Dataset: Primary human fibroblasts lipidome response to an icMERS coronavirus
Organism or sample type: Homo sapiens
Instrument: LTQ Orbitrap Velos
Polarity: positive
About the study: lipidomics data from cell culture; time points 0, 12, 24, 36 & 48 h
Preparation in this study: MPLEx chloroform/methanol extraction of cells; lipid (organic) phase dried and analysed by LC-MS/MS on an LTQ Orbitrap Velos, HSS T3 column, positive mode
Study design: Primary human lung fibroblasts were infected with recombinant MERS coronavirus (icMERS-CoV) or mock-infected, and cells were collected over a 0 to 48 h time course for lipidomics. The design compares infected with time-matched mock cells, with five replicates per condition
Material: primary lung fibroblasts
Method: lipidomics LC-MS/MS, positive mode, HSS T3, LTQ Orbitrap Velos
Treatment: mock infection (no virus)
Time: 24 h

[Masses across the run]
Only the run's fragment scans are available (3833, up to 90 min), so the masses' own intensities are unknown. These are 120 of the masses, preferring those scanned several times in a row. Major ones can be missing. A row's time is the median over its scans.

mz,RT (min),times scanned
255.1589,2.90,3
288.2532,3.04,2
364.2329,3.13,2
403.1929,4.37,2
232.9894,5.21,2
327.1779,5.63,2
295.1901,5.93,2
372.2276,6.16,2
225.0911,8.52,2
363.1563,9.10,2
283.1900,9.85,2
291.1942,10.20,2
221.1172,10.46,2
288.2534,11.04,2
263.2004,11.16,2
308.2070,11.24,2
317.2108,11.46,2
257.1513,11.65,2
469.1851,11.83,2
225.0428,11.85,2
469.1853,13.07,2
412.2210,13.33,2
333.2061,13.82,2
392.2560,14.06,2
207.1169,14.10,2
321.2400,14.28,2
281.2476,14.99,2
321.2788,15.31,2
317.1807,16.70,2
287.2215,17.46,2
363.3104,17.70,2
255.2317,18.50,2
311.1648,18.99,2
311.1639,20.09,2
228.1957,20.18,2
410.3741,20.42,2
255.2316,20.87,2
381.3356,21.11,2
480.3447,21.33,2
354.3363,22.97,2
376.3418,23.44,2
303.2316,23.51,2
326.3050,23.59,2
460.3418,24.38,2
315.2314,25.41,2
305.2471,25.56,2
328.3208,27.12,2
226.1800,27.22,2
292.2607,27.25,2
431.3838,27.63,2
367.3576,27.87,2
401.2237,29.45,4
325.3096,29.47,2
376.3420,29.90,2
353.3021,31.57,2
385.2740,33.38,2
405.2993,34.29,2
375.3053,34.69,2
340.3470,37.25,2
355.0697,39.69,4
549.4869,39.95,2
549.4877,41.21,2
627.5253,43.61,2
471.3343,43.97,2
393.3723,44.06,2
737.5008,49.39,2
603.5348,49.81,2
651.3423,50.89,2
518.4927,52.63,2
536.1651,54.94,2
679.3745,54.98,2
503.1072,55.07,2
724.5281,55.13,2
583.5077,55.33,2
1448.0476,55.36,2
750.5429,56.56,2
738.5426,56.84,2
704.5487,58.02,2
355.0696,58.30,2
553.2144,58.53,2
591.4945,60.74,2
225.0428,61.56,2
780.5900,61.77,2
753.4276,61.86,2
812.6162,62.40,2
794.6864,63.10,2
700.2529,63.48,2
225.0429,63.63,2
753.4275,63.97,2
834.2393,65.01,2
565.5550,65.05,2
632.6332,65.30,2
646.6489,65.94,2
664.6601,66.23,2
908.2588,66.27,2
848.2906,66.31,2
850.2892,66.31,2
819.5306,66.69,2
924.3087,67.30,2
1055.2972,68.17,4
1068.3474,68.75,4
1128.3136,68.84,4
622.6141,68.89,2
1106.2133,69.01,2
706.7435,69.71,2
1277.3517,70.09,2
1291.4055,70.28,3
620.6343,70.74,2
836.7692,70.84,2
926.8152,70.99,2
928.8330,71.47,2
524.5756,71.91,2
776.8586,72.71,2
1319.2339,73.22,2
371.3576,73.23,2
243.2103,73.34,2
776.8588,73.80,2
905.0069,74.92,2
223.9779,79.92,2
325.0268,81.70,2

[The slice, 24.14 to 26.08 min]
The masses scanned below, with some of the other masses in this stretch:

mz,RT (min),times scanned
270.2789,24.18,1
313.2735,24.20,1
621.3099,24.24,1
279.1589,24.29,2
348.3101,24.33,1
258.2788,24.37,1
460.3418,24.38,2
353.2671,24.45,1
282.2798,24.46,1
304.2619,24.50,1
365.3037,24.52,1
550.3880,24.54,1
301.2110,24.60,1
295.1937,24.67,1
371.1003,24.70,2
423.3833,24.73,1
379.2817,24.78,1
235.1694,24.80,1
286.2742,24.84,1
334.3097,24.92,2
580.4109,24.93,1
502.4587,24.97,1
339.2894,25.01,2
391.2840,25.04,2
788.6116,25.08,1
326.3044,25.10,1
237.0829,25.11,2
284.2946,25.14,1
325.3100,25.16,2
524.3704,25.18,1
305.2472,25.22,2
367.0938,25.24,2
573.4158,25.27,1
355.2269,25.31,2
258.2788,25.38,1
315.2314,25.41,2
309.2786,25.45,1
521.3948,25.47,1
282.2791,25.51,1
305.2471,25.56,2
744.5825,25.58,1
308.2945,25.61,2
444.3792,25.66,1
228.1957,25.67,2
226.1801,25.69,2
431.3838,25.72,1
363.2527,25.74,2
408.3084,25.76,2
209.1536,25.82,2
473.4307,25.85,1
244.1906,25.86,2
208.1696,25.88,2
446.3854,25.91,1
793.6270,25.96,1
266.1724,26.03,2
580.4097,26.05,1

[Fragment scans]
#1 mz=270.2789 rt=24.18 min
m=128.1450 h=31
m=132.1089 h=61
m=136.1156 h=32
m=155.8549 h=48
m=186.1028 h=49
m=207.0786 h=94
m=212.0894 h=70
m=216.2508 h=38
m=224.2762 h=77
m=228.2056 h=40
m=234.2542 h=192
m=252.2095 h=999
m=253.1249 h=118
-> Best ion formula, uncertain: C17H36NO+. A better scan would help confirm this. Much of the strong signal is not assigned to this ion.

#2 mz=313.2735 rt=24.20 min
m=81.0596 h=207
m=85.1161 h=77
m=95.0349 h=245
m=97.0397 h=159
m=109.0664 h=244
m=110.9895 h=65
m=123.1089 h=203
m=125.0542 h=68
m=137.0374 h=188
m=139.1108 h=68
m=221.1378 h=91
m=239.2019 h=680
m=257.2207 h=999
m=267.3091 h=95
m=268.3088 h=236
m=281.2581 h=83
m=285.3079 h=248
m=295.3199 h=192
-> The ion is C19H37O3+. A better scan would help confirm this. Much of the strong signal is not assigned to this ion.

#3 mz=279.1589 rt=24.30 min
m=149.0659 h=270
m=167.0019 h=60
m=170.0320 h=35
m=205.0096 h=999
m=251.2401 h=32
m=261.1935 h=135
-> The ion is C16H23O4+. A better scan would help confirm this. Much of the strong signal is not assigned to this ion.

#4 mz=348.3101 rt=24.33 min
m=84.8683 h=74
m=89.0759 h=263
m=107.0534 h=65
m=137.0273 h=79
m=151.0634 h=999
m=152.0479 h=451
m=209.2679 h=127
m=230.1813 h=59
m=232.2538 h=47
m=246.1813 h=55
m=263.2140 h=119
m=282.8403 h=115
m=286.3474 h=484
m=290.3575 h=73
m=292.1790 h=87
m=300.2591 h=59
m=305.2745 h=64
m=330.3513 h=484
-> Best ion formula, uncertain: C19H42NO4+. A better scan would help confirm this.

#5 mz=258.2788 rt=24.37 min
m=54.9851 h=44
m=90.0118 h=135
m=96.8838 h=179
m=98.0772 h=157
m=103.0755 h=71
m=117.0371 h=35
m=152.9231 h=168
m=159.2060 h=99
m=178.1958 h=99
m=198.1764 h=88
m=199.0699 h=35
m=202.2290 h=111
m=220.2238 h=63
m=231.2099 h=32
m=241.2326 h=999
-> Best ion formula, uncertain: C16H36NO+. Much of the strong signal is not assigned to this ion.

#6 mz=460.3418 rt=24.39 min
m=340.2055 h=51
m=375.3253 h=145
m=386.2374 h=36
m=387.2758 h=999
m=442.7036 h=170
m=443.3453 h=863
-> Best ion formula, uncertain: C28H46NO4+. A better scan would help confirm this. (p = 0.90).
Candidates for C28H42O4 [M+NH4]+, with the chance of each:
CC(C)(C)c1cc(OOc2cc(C(C)(C)C)c(O)c(C(C)(C)C)c2)cc(C(C)(C)C)c1O, p=0.17
other, p=0.83

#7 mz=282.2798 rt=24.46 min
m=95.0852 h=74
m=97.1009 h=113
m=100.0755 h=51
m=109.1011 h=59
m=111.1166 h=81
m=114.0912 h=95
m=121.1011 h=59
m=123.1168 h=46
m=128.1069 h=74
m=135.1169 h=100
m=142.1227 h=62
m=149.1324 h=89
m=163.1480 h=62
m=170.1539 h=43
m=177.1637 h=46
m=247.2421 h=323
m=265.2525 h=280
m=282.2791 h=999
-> Peaks explained: 265.2525 C18H33O+, 247.2421 C18H31+, 149.1324 C11H17+, 135.1169 C10H15+, 114.0912 C6H12NO+, 97.1009 C7H13+. Tentatively the lipid FA 18:1 amide (C18H35NO, [M+H]+). (p = 0.53)

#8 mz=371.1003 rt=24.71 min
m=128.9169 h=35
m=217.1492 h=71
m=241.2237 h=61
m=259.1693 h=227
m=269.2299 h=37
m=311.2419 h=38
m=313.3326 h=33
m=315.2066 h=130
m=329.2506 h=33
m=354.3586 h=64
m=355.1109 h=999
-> Likely siloxane background ion. A better scan would help confirm this. (p = 0.93)

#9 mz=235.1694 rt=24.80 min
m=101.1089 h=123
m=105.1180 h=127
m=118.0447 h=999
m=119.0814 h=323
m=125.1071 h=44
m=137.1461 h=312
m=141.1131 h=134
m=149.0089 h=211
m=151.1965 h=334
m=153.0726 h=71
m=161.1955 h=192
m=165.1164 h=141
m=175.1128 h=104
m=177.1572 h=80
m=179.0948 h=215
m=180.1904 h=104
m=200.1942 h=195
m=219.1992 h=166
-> Best ion formula, uncertain: C15H23O2+. A better scan would help confirm this. Much of the strong signal is not assigned to this ion.

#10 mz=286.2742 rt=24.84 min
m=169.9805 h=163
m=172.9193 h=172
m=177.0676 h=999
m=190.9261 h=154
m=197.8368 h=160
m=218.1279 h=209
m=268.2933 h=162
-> Best ion formula, uncertain: C17H36NO2+.

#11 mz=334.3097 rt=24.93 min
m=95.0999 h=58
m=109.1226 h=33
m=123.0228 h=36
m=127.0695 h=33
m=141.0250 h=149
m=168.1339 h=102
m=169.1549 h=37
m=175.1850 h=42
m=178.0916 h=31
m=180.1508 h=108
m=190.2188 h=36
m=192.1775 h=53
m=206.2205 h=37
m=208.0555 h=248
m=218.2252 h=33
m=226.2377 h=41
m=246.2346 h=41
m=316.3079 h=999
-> The ion is C22H40NO+. A better scan would help confirm this. Much of the strong signal is not assigned to this ion.

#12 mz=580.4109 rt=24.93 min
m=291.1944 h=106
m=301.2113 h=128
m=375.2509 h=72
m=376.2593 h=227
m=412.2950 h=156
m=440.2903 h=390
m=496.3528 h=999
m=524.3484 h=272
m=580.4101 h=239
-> Peaks explained: 524.3484 C31H46N3O4+, 496.3528 C30H46N3O3+, 440.2903 C26H38N3O3+. Best ion formula, uncertain: C35H54N3O4+. (p = 0.61)

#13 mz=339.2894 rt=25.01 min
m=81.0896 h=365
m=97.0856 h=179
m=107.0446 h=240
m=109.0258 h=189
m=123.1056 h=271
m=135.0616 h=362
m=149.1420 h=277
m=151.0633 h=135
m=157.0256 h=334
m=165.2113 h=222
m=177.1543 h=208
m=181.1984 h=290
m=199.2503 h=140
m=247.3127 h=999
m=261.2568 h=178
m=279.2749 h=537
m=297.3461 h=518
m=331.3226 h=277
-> The ion is C21H39O3+. A better scan would help confirm this. Much of the strong signal is not assigned to this ion.

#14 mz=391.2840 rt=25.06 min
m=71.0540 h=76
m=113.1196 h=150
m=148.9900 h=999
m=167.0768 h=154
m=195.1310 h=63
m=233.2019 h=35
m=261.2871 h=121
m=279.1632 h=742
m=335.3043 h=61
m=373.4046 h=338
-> Best ion formula, uncertain: C24H39O4+. Much of the strong signal is not assigned to this ion.

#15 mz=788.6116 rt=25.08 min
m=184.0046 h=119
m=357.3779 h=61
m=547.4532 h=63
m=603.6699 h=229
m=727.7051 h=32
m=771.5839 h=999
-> [M+NH4]+ of C40H82O13; a weak lead is CCCCCCCCCCCCCCCCOCCOCCOCCOCCOCCOCCOCCOCCOCCOCCOCCOCCO or something close to it. A better scan would help confirm this. (p = 0.51)

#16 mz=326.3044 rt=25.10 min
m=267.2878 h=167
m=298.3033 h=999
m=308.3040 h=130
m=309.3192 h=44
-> Best ion formula, uncertain: C20H40NO2+. Much of the strong signal is not assigned to this ion.

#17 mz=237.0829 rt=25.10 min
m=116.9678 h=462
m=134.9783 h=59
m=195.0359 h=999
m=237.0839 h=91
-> Likely inorganic or metal-containing ion. (p = 0.93)

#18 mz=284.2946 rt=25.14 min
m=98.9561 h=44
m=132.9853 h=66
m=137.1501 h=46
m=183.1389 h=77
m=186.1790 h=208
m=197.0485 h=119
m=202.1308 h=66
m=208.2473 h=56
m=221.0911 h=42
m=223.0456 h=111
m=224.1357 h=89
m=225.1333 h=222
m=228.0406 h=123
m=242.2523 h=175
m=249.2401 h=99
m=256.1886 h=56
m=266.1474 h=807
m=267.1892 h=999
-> Best ion formula, uncertain: C18H38NO+. Much of the strong signal is not assigned to this ion.

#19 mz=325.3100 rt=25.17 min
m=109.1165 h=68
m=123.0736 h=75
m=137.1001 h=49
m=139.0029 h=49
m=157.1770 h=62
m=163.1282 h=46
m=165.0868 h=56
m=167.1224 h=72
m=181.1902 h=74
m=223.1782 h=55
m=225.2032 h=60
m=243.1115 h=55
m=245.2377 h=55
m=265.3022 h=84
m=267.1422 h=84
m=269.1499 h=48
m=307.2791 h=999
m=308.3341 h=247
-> The ion is C21H41O2+. A better scan would help confirm this. Much of the strong signal is not assigned to this ion.

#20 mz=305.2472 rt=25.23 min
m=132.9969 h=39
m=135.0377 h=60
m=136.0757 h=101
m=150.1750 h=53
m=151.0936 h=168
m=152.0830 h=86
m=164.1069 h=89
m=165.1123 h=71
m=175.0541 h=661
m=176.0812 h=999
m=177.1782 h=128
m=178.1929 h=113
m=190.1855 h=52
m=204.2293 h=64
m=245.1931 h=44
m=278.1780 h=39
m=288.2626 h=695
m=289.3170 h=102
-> The ion is C20H33O2+. A better scan would help confirm this. Much of the strong signal is not assigned to this ion.

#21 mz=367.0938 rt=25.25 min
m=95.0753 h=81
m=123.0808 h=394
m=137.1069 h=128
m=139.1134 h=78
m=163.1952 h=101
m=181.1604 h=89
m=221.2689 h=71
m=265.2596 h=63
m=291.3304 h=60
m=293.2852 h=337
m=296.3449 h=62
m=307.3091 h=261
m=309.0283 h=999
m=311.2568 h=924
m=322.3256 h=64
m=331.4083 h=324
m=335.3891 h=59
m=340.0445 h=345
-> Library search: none. No formula scored well. Small ions: 137.1069 C8H13N2+, 123.0808 C8H11O+.

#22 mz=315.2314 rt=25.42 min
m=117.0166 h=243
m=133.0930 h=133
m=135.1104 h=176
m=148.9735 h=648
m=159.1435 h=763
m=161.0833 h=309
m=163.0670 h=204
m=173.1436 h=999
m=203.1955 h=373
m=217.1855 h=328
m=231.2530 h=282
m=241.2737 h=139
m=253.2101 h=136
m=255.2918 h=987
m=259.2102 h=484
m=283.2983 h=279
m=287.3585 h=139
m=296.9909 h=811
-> The ion is C21H31O2+. A better scan would help confirm this. Much of the strong signal is not assigned to this ion.

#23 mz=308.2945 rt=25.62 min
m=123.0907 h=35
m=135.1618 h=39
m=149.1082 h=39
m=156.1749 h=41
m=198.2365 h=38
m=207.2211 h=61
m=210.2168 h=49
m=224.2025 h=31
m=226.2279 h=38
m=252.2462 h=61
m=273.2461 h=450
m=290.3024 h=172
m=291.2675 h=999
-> Best ion formula, uncertain: C20H38NO+. (p = 0.88)

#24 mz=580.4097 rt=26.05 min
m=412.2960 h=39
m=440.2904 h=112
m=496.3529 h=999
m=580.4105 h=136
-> Fragments: 496.3529 C30H46N3O3+, 440.2904 C26H38N3O3+. Best ion formula, uncertain: C35H54N3O4+. (p = 0.64)

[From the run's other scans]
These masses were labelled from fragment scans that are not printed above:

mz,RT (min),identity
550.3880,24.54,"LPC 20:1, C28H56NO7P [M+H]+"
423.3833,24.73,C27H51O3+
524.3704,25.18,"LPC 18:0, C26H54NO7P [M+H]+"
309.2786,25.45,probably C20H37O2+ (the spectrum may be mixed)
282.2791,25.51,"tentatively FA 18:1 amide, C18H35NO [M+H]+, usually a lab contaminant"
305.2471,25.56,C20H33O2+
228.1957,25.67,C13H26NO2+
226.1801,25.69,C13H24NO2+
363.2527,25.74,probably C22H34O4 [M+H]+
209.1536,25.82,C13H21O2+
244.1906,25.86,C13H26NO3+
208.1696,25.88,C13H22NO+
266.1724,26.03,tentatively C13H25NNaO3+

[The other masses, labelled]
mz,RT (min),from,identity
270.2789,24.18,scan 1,tentatively C17H36NO+ (the spectrum may be mixed)
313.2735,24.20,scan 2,probably C19H37O3+ (the spectrum may be mixed)
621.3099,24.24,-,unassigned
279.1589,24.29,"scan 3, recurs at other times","probably C16H23O4+ (the spectrum may be mixed) (perhaps background, or a peak's tail)"
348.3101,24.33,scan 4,tentatively C19H42NO4+
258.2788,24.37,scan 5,tentatively C16H36NO+ (the spectrum may be mixed)
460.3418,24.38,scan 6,tentatively C28H46NO4+
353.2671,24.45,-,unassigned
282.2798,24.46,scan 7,"tentatively FA 18:1 amide, C18H35NO [M+H]+, usually a lab contaminant"
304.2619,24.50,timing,"probably [M+Na]+ of the molecule that gives 282.2798 (tentatively FA 18:1 amide), usually a lab contaminant"
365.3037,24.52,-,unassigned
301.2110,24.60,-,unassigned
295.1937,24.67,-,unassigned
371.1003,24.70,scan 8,probably a siloxane background ion
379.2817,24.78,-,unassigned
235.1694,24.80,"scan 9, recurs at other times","tentatively C15H23O2+ (the spectrum may be mixed) (perhaps background, or a peak's tail)"
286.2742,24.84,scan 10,tentatively C17H36NO2+
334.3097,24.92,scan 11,probably C22H40NO+ (the spectrum may be mixed)
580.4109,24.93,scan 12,tentatively C35H54N3O4+
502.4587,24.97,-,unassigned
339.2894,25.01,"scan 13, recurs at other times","probably C21H39O3+ (the spectrum may be mixed) (perhaps background, or a peak's tail)"
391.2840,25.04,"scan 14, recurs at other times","tentatively C24H39O4+ (the spectrum may be mixed) (perhaps background, or a peak's tail)"
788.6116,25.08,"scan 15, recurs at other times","tentatively CCCCCCCCCCCCCCCCOCCOCCOCCOCCOCCOCCOCCOCCOCCOCCOCCOCCO or an isomer, C40H82O13 [M+NH4]+, usually a lab contaminant (perhaps background, or a peak's tail)"
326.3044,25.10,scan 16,tentatively C20H40NO2+ (the spectrum may be mixed)
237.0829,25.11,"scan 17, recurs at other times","probably an inorganic or metal-containing ion (perhaps background, or a peak's tail)"
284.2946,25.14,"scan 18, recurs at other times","tentatively C18H38NO+ (the spectrum may be mixed) (perhaps background, or a peak's tail)"
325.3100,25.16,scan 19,probably C21H41O2+ (the spectrum may be mixed)
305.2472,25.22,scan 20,probably C20H33O2+ (the spectrum may be mixed)
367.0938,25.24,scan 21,unassigned
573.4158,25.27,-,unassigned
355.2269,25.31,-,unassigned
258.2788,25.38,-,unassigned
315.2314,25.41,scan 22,probably C21H31O2+ (the spectrum may be mixed)
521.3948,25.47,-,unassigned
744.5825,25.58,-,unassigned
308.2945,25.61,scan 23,tentatively C20H38NO+
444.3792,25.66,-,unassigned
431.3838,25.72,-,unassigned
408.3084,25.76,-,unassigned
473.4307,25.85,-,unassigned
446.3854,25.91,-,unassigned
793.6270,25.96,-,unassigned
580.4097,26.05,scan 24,tentatively C35H54N3O4+

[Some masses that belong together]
- At 24.46 min, 2 masses probably come from one molecule, tentatively FA 18:1 amide (C18H35NO), usually a lab contaminant: 282.2798 [M+H]+ and 304.2619 [M+Na]+.